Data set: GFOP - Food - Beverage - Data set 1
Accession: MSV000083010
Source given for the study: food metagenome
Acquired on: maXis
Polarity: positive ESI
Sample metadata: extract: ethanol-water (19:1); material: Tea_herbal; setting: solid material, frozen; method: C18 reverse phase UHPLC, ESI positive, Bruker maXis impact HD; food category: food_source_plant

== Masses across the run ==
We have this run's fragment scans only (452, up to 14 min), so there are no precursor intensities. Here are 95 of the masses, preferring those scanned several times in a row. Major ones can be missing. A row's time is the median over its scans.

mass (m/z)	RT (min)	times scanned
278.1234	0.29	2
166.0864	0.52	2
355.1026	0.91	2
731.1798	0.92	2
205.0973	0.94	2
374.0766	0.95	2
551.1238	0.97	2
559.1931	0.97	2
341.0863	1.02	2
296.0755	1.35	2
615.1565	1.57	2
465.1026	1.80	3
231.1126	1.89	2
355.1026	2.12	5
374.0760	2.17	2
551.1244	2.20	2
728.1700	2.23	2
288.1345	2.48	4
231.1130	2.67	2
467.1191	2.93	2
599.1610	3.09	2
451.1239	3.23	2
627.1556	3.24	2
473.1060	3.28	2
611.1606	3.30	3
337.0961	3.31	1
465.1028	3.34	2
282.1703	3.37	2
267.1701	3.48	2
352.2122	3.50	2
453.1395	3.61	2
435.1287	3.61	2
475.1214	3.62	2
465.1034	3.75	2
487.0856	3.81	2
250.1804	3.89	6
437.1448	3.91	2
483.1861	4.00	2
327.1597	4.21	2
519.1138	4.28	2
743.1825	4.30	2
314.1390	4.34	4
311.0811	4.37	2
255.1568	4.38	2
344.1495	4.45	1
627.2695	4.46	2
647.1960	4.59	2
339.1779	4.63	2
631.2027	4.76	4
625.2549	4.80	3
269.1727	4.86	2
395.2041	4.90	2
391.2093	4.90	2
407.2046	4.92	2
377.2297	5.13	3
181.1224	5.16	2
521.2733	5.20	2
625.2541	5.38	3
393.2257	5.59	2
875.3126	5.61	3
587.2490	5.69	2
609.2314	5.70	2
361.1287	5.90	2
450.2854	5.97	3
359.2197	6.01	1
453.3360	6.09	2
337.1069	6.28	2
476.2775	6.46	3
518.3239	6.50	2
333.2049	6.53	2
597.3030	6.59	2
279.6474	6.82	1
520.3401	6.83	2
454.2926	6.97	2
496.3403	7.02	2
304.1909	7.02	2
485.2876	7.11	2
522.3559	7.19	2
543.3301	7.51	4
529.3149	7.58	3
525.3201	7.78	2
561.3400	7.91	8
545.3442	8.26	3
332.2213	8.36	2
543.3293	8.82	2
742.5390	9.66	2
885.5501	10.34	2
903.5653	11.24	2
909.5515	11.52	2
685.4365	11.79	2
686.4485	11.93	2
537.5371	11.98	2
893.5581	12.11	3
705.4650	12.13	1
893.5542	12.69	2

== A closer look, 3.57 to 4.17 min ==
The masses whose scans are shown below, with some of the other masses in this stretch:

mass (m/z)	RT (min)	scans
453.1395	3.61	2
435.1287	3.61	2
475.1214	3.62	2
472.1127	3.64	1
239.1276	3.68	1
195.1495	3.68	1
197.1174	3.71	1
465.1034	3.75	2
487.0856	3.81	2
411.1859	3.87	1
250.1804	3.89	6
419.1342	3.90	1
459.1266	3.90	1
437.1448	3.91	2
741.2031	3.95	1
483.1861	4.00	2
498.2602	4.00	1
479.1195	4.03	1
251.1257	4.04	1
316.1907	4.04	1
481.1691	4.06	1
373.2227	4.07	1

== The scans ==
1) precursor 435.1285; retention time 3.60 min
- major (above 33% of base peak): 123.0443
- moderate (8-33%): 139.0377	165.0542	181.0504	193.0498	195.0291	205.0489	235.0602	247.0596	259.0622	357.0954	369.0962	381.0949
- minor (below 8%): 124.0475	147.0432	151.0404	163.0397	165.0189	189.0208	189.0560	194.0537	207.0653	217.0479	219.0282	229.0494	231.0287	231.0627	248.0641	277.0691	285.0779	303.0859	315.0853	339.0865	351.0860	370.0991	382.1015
Composition C21H23O10+; not identified further. Confidence 0.99.
Candidates for C21H24O11 [M+H-H2O]+, with the chance of each: Catechin 6-C-glucoside, OCC1OC(c2c(O)cc3c(c2O)CC(O)C(c2ccc(O)c(O)c2)O3)C(O)C(O)C1O 0.11; epicatechin 8-C-beta-D-glucopyranoside, OCC1OC(c2c(O)cc(O)c3c2OC(c2ccc(O)c(O)c2)C(O)C3)C(O)C(O)C1O 0.06; Aspalathin, O=C(CCc1ccc(O)c(O)c1)c1c(O)cc(O)c(C2OC(CO)C(O)C(O)C2O)c1O 0.05; O=C(Cc1ccc(O)c(O)c1)Cc1c(O)cc(O)c(C2OC(CO)C(O)C(O)C2O)c1O 0.03; something else 0.75
Annotated peaks: 123.0443 = C7H7O2+; 165.0542 = C9H9O3+; 181.0504 = C9H9O4+; 193.0498 = C10H9O4+; 195.0291 = C9H7O5+; 205.0489 = C11H9O4+; 207.0653 = C11H11O4+; 235.0602 = C12H11O5+; 247.0596 = C13H11O5+ loss of C8H12O5; 303.0859 = C16H15O6+ loss of C5H8O4; 351.0860 = C20H15O6+; 369.0962 = C20H17O7+

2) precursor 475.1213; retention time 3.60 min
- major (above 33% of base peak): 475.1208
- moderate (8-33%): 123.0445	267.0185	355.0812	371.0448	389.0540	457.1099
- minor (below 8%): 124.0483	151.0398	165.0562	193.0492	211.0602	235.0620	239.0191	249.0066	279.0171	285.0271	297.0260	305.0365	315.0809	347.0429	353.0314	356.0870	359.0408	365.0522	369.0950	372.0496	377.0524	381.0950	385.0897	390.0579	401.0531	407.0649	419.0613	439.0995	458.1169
[M+Na]+ of C21H24O11; a weak lead is Aspalathin, O=C(CCc1ccc(O)c(O)c1)c1c(O)cc(O)c(C2OC(CO)C(O)C(O)C2O)c1O or something close to it.

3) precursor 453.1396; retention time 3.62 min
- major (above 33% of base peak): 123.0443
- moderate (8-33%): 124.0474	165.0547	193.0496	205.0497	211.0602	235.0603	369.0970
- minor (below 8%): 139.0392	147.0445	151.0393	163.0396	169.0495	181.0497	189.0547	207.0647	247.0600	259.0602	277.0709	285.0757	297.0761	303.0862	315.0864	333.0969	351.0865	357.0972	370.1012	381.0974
Appears at about the same time as scan 2, and together they fit one molecule, C21H24O11, as [M+Na]+ there and [M+H]+ here. [M+H]+ of C21H24O11; probably Aspalathin, O=C(CCc1ccc(O)c(O)c1)c1c(O)cc(O)c(C2OC(CO)C(O)C(O)C2O)c1O or a near isomer. Confidence 0.77.
Candidates for C21H24O11 [M+H]+, with the chance of each: Aspalathin, O=C(CCc1ccc(O)c(O)c1)c1c(O)cc(O)c(C2OC(CO)C(O)C(O)C2O)c1O 0.22; something else 0.78
Annotated peaks: 123.0443 = C7H7O2+; 139.0392 = C7H7O3+; 151.0393 = C8H7O3+; 165.0547 = C9H9O3+; 169.0495 = C8H9O4+; 181.0497 = C9H9O4+; 193.0496 = C10H9O4+; 205.0497 = C11H9O4+; 211.0602 = C10H11O5+; 235.0603 = C12H11O5+; 247.0600 = C13H11O5+; 259.0602 = C14H11O5+ loss of C7H14O6; 303.0862 = C16H15O6+ loss of C5H10O5; 315.0864 = C17H15O6+ loss of C4H10O5; 357.0972 = C19H17O7+; 369.0970 = C20H17O7+; 381.0974 = C21H17O7+

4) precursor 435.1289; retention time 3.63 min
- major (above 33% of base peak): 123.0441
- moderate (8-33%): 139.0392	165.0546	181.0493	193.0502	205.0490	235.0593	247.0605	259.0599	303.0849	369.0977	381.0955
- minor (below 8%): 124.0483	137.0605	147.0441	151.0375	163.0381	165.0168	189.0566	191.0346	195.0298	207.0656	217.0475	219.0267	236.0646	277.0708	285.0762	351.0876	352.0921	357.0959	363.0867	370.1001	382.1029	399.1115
Comes out with scan 3, and the two masses fit one molecule, C21H24O11, as [M+H]+ there and [M+H-H2O]+ here. The ion is then C21H23O10+.
Candidates for C21H24O11 [M+H-H2O]+, with the chance of each: Catechin 6-C-glucoside, OCC1OC(c2c(O)cc3c(c2O)CC(O)C(c2ccc(O)c(O)c2)O3)C(O)C(O)C1O 0.11; epicatechin 8-C-beta-D-glucopyranoside, OCC1OC(c2c(O)cc(O)c3c2OC(c2ccc(O)c(O)c2)C(O)C3)C(O)C(O)C1O 0.06; Aspalathin, O=C(CCc1ccc(O)c(O)c1)c1c(O)cc(O)c(C2OC(CO)C(O)C(O)C2O)c1O 0.05; O=C(Cc1ccc(O)c(O)c1)Cc1c(O)cc(O)c(C2OC(CO)C(O)C(O)C2O)c1O 0.03; something else 0.75
Annotated peaks: 123.0441 = C7H7O2+; 139.0392 = C7H7O3+; 165.0546 = C9H9O3+; 181.0493 = C9H9O4+; 193.0502 = C10H9O4+; 195.0298 = C9H7O5+; 205.0490 = C11H9O4+; 207.0656 = C11H11O4+; 247.0605 = C13H11O5+ loss of C8H12O5; 259.0599 = C14H11O5+ loss of C7H12O5; 285.0762 = C16H13O5+ loss of C5H10O5; 351.0876 = C20H15O6+; 357.0959 = C19H17O7+ loss of C2H6O3; 369.0977 = C20H17O7+

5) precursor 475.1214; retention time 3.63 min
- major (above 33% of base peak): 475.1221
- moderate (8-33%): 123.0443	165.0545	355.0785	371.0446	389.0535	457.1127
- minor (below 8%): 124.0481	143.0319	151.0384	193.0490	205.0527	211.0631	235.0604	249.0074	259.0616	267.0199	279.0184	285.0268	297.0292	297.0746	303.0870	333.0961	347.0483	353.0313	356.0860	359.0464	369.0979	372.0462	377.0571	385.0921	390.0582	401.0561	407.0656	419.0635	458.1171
Elutes with scan 3, and together they fit one molecule, C21H24O11, as [M+H]+ there and [M+Na]+ here. [M+Na]+ of C21H24O11; a weak lead is Aspalathin, O=C(CCc1ccc(O)c(O)c1)c1c(O)cc(O)c(C2OC(CO)C(O)C(O)C2O)c1O or something close to it. Confidence 0.53.
Candidates for C21H24O11 [M+Na]+, with the chance of each: Aspalathin, O=C(CCc1ccc(O)c(O)c1)c1c(O)cc(O)c(C2OC(CO)C(O)C(O)C2O)c1O 0.27; O=C(Cc1ccc(O)c(O)c1)Cc1c(O)cc(O)c(C2OC(CO)C(O)C(O)C2O)c1O 0.04; epicatechin 8-C-beta-D-glucopyranoside, OCC1OC(c2c(O)cc(O)c3c2OC(c2ccc(O)c(O)c2)C(O)C3)C(O)C(O)C1O 0.04; Catechin 6-C-glucoside, OCC1OC(c2c(O)cc3c(c2O)CC(O)C(c2ccc(O)c(O)c2)O3)C(O)C(O)C1O 0.04; something else 0.61
Annotated peaks: 123.0443 = C7H7O2+; 143.0319 = C4H8NaO4+; 151.0384 = C8H7O3+; 165.0545 = C9H9O3+; 193.0490 = C10H9O4+; 235.0604 = C12H11O5+; 297.0746 = C15H14NaO5+ loss of C6H10O6; 303.0870 = C16H15O6+ loss of C5H9NaO5; 333.0961 = C17H17O7+ loss of C4H7NaO4; 355.0785 = C17H16NaO7+ loss of C4H8O4; 356.0860 = C17H17NaO7+•; 369.0979 = C20H17O7+; 385.0921 = C20H17O8+; 457.1127 = C21H22NaO10+ loss of H2O; 475.1221 = precursor

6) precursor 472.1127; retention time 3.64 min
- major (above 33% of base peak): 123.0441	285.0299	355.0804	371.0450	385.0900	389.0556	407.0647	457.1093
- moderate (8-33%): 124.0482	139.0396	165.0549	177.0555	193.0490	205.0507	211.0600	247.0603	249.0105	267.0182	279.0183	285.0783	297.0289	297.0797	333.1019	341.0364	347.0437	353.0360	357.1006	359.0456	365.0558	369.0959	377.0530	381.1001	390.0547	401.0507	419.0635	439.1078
Small ions: 139.0396 C7H7O3+, 123.0441 C7H7O2+. Formula: undetermined. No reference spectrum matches.

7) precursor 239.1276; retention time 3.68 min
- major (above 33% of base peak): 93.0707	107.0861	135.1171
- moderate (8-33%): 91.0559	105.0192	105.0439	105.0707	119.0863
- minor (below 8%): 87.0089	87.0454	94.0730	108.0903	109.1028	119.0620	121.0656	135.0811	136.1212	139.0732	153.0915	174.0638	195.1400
Ion C13H19O4+, likely [M+H]+ of C13H18O4; structure open. Confidence 0.93.
Annotated peaks: 93.0707 = C7H9+ loss of C6H10O4; 105.0192 = C3H5O4+ loss of C10H14; 105.0707 = C8H9+ loss of C5H10O4; 107.0861 = C8H11+ loss of C5H8O4; 119.0863 = C9H11+ loss of C4H8O4; 135.0811 = C9H11O+ loss of C4H8O3; 135.1171 = C10H15+ loss of C3H4O4; 153.0915 = C9H13O2+ loss of C4H6O2

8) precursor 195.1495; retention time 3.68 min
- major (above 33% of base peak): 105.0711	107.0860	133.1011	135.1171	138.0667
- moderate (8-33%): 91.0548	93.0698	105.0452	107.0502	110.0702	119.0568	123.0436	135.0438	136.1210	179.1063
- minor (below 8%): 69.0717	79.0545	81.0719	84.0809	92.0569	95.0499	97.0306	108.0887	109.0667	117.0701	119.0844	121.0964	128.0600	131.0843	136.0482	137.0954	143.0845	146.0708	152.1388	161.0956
Ion formula probably C11H19N2O+. A better scan would help confirm this. Confidence 0.76.
Annotated peaks: 79.0545 = C6H7+ loss of C5H12N2O; 84.0809 = C5H10N+ loss of C6H9NO; 91.0548 = C7H7+ loss of C4H12N2O; 93.0698 = C7H9+ loss of C4H10N2O; 95.0499 = C6H7O+ loss of C5H12N2; 105.0452 = C6H5N2+; 107.0502 = C7H7O+ loss of C4H12N2; 107.0860 = C8H11+ loss of C3H8N2O; 117.0701 = C9H9+; 133.1011 = C10H13+ loss of CH6N2O; 135.1171 = C10H15+ loss of CH4N2O

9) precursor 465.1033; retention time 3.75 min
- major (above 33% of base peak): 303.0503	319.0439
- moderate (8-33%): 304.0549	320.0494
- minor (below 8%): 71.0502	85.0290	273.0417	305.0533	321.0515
Composition C21H21O12+; not identified further. Confidence 0.98.
Annotated peaks: 85.0290 = C4H5O2+; 303.0503 = C15H11O7+ loss of C6H10O5; 319.0439 = C15H11O8+ loss of C6H10O4

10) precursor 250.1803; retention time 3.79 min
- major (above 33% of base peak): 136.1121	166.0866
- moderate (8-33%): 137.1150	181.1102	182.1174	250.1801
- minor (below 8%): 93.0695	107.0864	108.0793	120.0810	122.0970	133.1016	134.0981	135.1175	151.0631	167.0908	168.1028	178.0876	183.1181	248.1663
Ion C15H24NO2+, likely [M+H]+ of C15H23NO2; structure open. Confidence 0.96.
Annotated peaks: 93.0695 = C7H9+ loss of C8H15NO2; 107.0864 = C8H11+ loss of C7H13NO2; 120.0810 = C8H10N+ loss of C7H14O2; 136.1121 = C9H14N+ loss of C6H10O2; 166.0866 = C9H12NO2+ loss of C6H12; 168.1028 = C9H14NO2+ loss of C6H10; 181.1102 = C10H15NO2+•; 182.1174 = C10H16NO2+ loss of C5H8; 250.1801 = precursor

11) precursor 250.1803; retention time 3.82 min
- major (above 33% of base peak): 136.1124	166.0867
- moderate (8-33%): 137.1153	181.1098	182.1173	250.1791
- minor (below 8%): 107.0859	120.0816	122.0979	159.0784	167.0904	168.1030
Ion C15H24NO2+, likely [M+H]+ of C15H23NO2; structure open. Confidence 0.96. Class: Carboxylic acids and derivatives.
Annotated peaks: 120.0816 = C8H10N+ loss of C7H14O2; 136.1124 = C9H14N+ loss of C6H10O2; 166.0867 = C9H12NO2+ loss of C6H12; 168.1030 = C9H14NO2+ loss of C6H10; 181.1098 = C10H15NO2+•; 182.1173 = C10H16NO2+ loss of C5H8; 250.1791 = precursor

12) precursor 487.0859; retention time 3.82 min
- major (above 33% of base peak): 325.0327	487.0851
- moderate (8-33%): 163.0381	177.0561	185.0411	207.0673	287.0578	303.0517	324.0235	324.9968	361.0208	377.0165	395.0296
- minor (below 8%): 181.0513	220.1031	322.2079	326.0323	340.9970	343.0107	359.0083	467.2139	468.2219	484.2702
[M+Na]+ of C21H20O12; a weak lead is Hyperoside, O=c1c(OC2OC(CO)C(O)C(O)C2O)c(-c2ccc(O)c(O)c2)oc2cc(O)cc(O)c12 or something close to it.

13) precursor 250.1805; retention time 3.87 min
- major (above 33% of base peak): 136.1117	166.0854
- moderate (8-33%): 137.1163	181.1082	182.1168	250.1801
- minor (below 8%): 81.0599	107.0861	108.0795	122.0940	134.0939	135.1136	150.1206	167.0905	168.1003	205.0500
Composition C15H24NO2+; not identified further. A better scan would help confirm this. Confidence 0.98.
Annotated peaks: 136.1117 = C9H14N+ loss of C6H10O2; 166.0854 = C9H12NO2+ loss of C6H12; 182.1168 = C10H16NO2+ loss of C5H8; 250.1801 = precursor

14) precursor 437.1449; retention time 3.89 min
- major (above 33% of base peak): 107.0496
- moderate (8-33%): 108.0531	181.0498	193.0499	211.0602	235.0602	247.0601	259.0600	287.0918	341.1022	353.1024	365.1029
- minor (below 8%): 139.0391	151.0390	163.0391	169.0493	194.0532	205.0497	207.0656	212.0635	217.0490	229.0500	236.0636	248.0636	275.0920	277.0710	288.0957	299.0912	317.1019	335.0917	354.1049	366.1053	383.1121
[M+H]+ of C21H24O10; probably Nothofagin, O=C(CCc1ccc(O)cc1)c1c(O)cc(O)c(C2OC(CO)C(O)C(O)C2O)c1O or a near isomer. Confidence 0.72.
Candidates for C21H24O10 [M+H]+, with the chance of each: Nothofagin, O=C(CCc1ccc(O)cc1)c1c(O)cc(O)c(C2OC(CO)C(O)C(O)C2O)c1O 0.46; Phloridzin, O=C(CCc1ccc(O)cc1)c1c(O)cc(O)cc1OC1OC(CO)C(O)C(O)C1O 0.03; something else 0.51
Annotated peaks: 107.0496 = C7H7O+; 151.0390 = C8H7O3+; 181.0498 = C9H9O4+; 193.0499 = C10H9O4+; 205.0497 = C11H9O4+; 207.0656 = C11H11O4+; 211.0602 = C10H11O5+; 235.0602 = C12H11O5+; 247.0601 = C13H11O5+ loss of C8H14O5; 259.0600 = C14H11O5+ loss of C7H14O5; 277.0710 = C14H13O6+ loss of C7H12O4; 287.0918 = C16H15O5+ loss of C5H10O5; 299.0912 = C17H15O5+ loss of C4H10O5; 317.1019 = C17H17O6+ loss of C4H8O4; 335.0917 = C20H15O5+; 341.1022 = C19H17O6+; 353.1024 = C20H17O6+; 365.1029 = C21H17O6+

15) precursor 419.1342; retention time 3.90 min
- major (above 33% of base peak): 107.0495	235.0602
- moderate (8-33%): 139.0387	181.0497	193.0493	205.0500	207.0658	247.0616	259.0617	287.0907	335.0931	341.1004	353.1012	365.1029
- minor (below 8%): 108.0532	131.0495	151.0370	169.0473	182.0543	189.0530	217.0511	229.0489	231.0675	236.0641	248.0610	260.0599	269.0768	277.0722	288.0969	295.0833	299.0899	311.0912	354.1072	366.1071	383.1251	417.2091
Elutes with scan 14, and the two masses fit one molecule, C21H24O10, as [M+H]+ there and [M+H-H2O]+ here. That would make the ion C21H23O9+.
Annotated peaks: 107.0495 = C7H7O+; 139.0387 = C7H7O3+; 181.0497 = C9H9O4+; 193.0493 = C10H9O4+; 205.0500 = C11H9O4+; 207.0658 = C11H11O4+; 229.0489 = C13H9O4+ loss of C8H14O5; 235.0602 = C12H11O5+ loss of C9H12O4; 287.0907 = C16H15O5+ loss of C5H8O4; 353.1012 = C20H17O6+; 365.1029 = C21H17O6+ loss of 3 H2O

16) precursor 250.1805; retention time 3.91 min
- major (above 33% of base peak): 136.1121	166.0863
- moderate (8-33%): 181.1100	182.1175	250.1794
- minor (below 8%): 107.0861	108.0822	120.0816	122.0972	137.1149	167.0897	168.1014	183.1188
Ion C15H24NO2+, likely [M+H]+ of C15H23NO2; structure open. Confidence 0.96. Class: Carboxylic acids and derivatives.
Annotated peaks: 120.0816 = C8H10N+ loss of C7H14O2; 136.1121 = C9H14N+ loss of C6H10O2; 166.0863 = C9H12NO2+ loss of C6H12; 168.1014 = C9H14NO2+ loss of C6H10; 181.1100 = C10H15NO2+•; 182.1175 = C10H16NO2+ loss of C5H8; 250.1794 = precursor

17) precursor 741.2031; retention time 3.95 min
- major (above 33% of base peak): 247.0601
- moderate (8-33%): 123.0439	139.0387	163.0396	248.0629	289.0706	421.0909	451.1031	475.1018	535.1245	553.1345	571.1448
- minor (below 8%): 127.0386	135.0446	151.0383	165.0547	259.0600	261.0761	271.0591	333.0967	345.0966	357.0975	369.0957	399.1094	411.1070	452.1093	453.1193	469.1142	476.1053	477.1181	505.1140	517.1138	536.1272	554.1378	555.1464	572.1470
Ion C36H37O17+, likely [M+H]+ of C36H36O17; structure open. Confidence 0.74.
Candidates for C36H36O17 [M+H]+, with the chance of each: 7-O-Glucopyranosylcatechin-(4alpha->8)-catechin, OCC1OC(Oc2cc(O)c3c(c2)OC(c2ccc(O)c(O)c2)C(O)C3c2c(O)cc(O)c3c2OC(c2ccc(O)c(O)c2)C(O)C3)C(O)C(O)C1O 0.15; O=C(CCc1ccc(O)c(O)c1)c1c(O)c(C2OC(CO)C(O)C(O)C2O)c(O)c(C2c3c(O)cc(O)cc3OC(c3ccc(O)c(O)c3)C2O)c1O 0.15; something else 0.70
Annotated peaks: 123.0439 = C7H7O2+; 135.0446 = C8H7O2+; 139.0387 = C7H7O3+; 151.0383 = C8H7O3+; 163.0396 = C9H7O3+; 165.0547 = C9H9O3+; 247.0601 = C13H11O5+; 259.0600 = C14H11O5+; 261.0761 = C14H13O5+; 289.0706 = C15H13O6+; 357.0975 = C19H17O7+; 421.0909 = C23H17O8+; 451.1031 = C24H19O9+; 475.1018 = C26H19O9+; 505.1140 = C27H21O10+; 517.1138 = C28H21O10+; 535.1245 = C28H23O11+; 553.1345 = C28H25O12+ loss of C8H12O5; 571.1448 = C28H27O13+ loss of C8H10O4

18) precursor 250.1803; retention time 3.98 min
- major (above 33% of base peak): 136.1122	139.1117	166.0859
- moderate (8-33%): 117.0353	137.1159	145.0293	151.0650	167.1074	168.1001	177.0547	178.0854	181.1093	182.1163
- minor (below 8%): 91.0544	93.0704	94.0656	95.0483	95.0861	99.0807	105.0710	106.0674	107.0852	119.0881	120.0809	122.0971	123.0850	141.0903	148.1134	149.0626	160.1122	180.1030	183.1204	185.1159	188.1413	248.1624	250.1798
Composition C15H24NO2+; not identified further. Confidence 1.00.
Annotated peaks: 94.0656 = C6H8N+ loss of C9H16O2; 99.0807 = C6H11O+ loss of C9H13NO; 105.0710 = C8H9+ loss of C7H15NO2; 107.0852 = C8H11+ loss of C7H13NO2; 120.0809 = C8H10N+ loss of C7H14O2; 136.1122 = C9H14N+ loss of C6H10O2; 139.1117 = C9H15O+ loss of C6H9NO; 160.1122 = C11H14N+ loss of C4H10O2; 166.0859 = C9H12NO2+ loss of C6H12; 167.1074 = C10H15O2+ loss of C5H9N; 181.1093 = C10H15NO2+•; 250.1798 = precursor

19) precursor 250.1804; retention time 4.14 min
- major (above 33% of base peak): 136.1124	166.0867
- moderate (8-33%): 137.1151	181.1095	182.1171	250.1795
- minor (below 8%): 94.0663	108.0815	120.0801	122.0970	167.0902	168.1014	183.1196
Ion C15H24NO2+, likely [M+H]+ of C15H23NO2; structure open. Confidence 0.95.
Annotated peaks: 120.0801 = C8H10N+ loss of C7H14O2; 136.1124 = C9H14N+ loss of C6H10O2; 166.0867 = C9H12NO2+ loss of C6H12; 181.1095 = C10H15NO2+•; 182.1171 = C10H16NO2+ loss of C5H8; 250.1795 = precursor

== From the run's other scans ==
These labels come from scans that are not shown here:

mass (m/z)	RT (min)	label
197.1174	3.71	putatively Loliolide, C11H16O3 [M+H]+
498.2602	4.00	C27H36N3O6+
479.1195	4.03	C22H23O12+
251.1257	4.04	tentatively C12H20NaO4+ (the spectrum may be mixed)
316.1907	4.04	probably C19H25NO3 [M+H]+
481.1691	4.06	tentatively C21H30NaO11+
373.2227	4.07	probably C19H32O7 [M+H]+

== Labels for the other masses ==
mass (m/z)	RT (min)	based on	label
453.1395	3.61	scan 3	likely Aspalathin or an isomer, C21H24O11 [M+H]+
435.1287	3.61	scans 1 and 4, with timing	probably [M+H-H2O]+ of the molecule that gives 453.1395 (likely Aspalathin or an isomer)
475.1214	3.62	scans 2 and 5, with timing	probably [M+Na]+ of the molecule that gives 453.1395 (likely Aspalathin or an isomer)
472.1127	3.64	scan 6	not assigned
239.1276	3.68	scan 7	probably C13H18O4 [M+H]+
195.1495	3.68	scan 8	tentatively C11H19N2O+
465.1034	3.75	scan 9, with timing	probably [M+H]+ of the molecule that gives 487.0856 (tentatively Hyperoside or an isomer)
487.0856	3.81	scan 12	tentatively Hyperoside or an isomer, C21H20O12 [M+Na]+
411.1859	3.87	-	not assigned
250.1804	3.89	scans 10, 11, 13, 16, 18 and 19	probably C15H23NO2 [M+H]+
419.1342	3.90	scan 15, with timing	probably [M+H-H2O]+ of the molecule that gives 437.1448 (likely Nothofagin or an isomer)
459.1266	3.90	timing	probably [M+Na]+ of the molecule that gives 437.1448 (likely Nothofagin or an isomer)
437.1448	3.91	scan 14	likely Nothofagin or an isomer, C21H24O10 [M+H]+
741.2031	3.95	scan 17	probably C36H36O17 [M+H]+
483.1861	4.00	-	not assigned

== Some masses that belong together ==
- At 3.61 min, 3 masses probably come from one molecule, likely Aspalathin or an isomer (C21H24O11): 453.1395 [M+H]+, 475.1214 [M+Na]+ and 435.1287 [M+H-H2O]+.
- At 3.81 min, 2 masses probably come from one molecule, tentatively Hyperoside or an isomer (C21H20O12): 487.0856 [M+Na]+ and 465.1034 [M+H]+.
- At 3.91 min, 3 masses probably come from one molecule, likely Nothofagin or an isomer (C21H24O10): 437.1448 [M+H]+, 459.1266 [M+Na]+ and 419.1342 [M+H-H2O]+.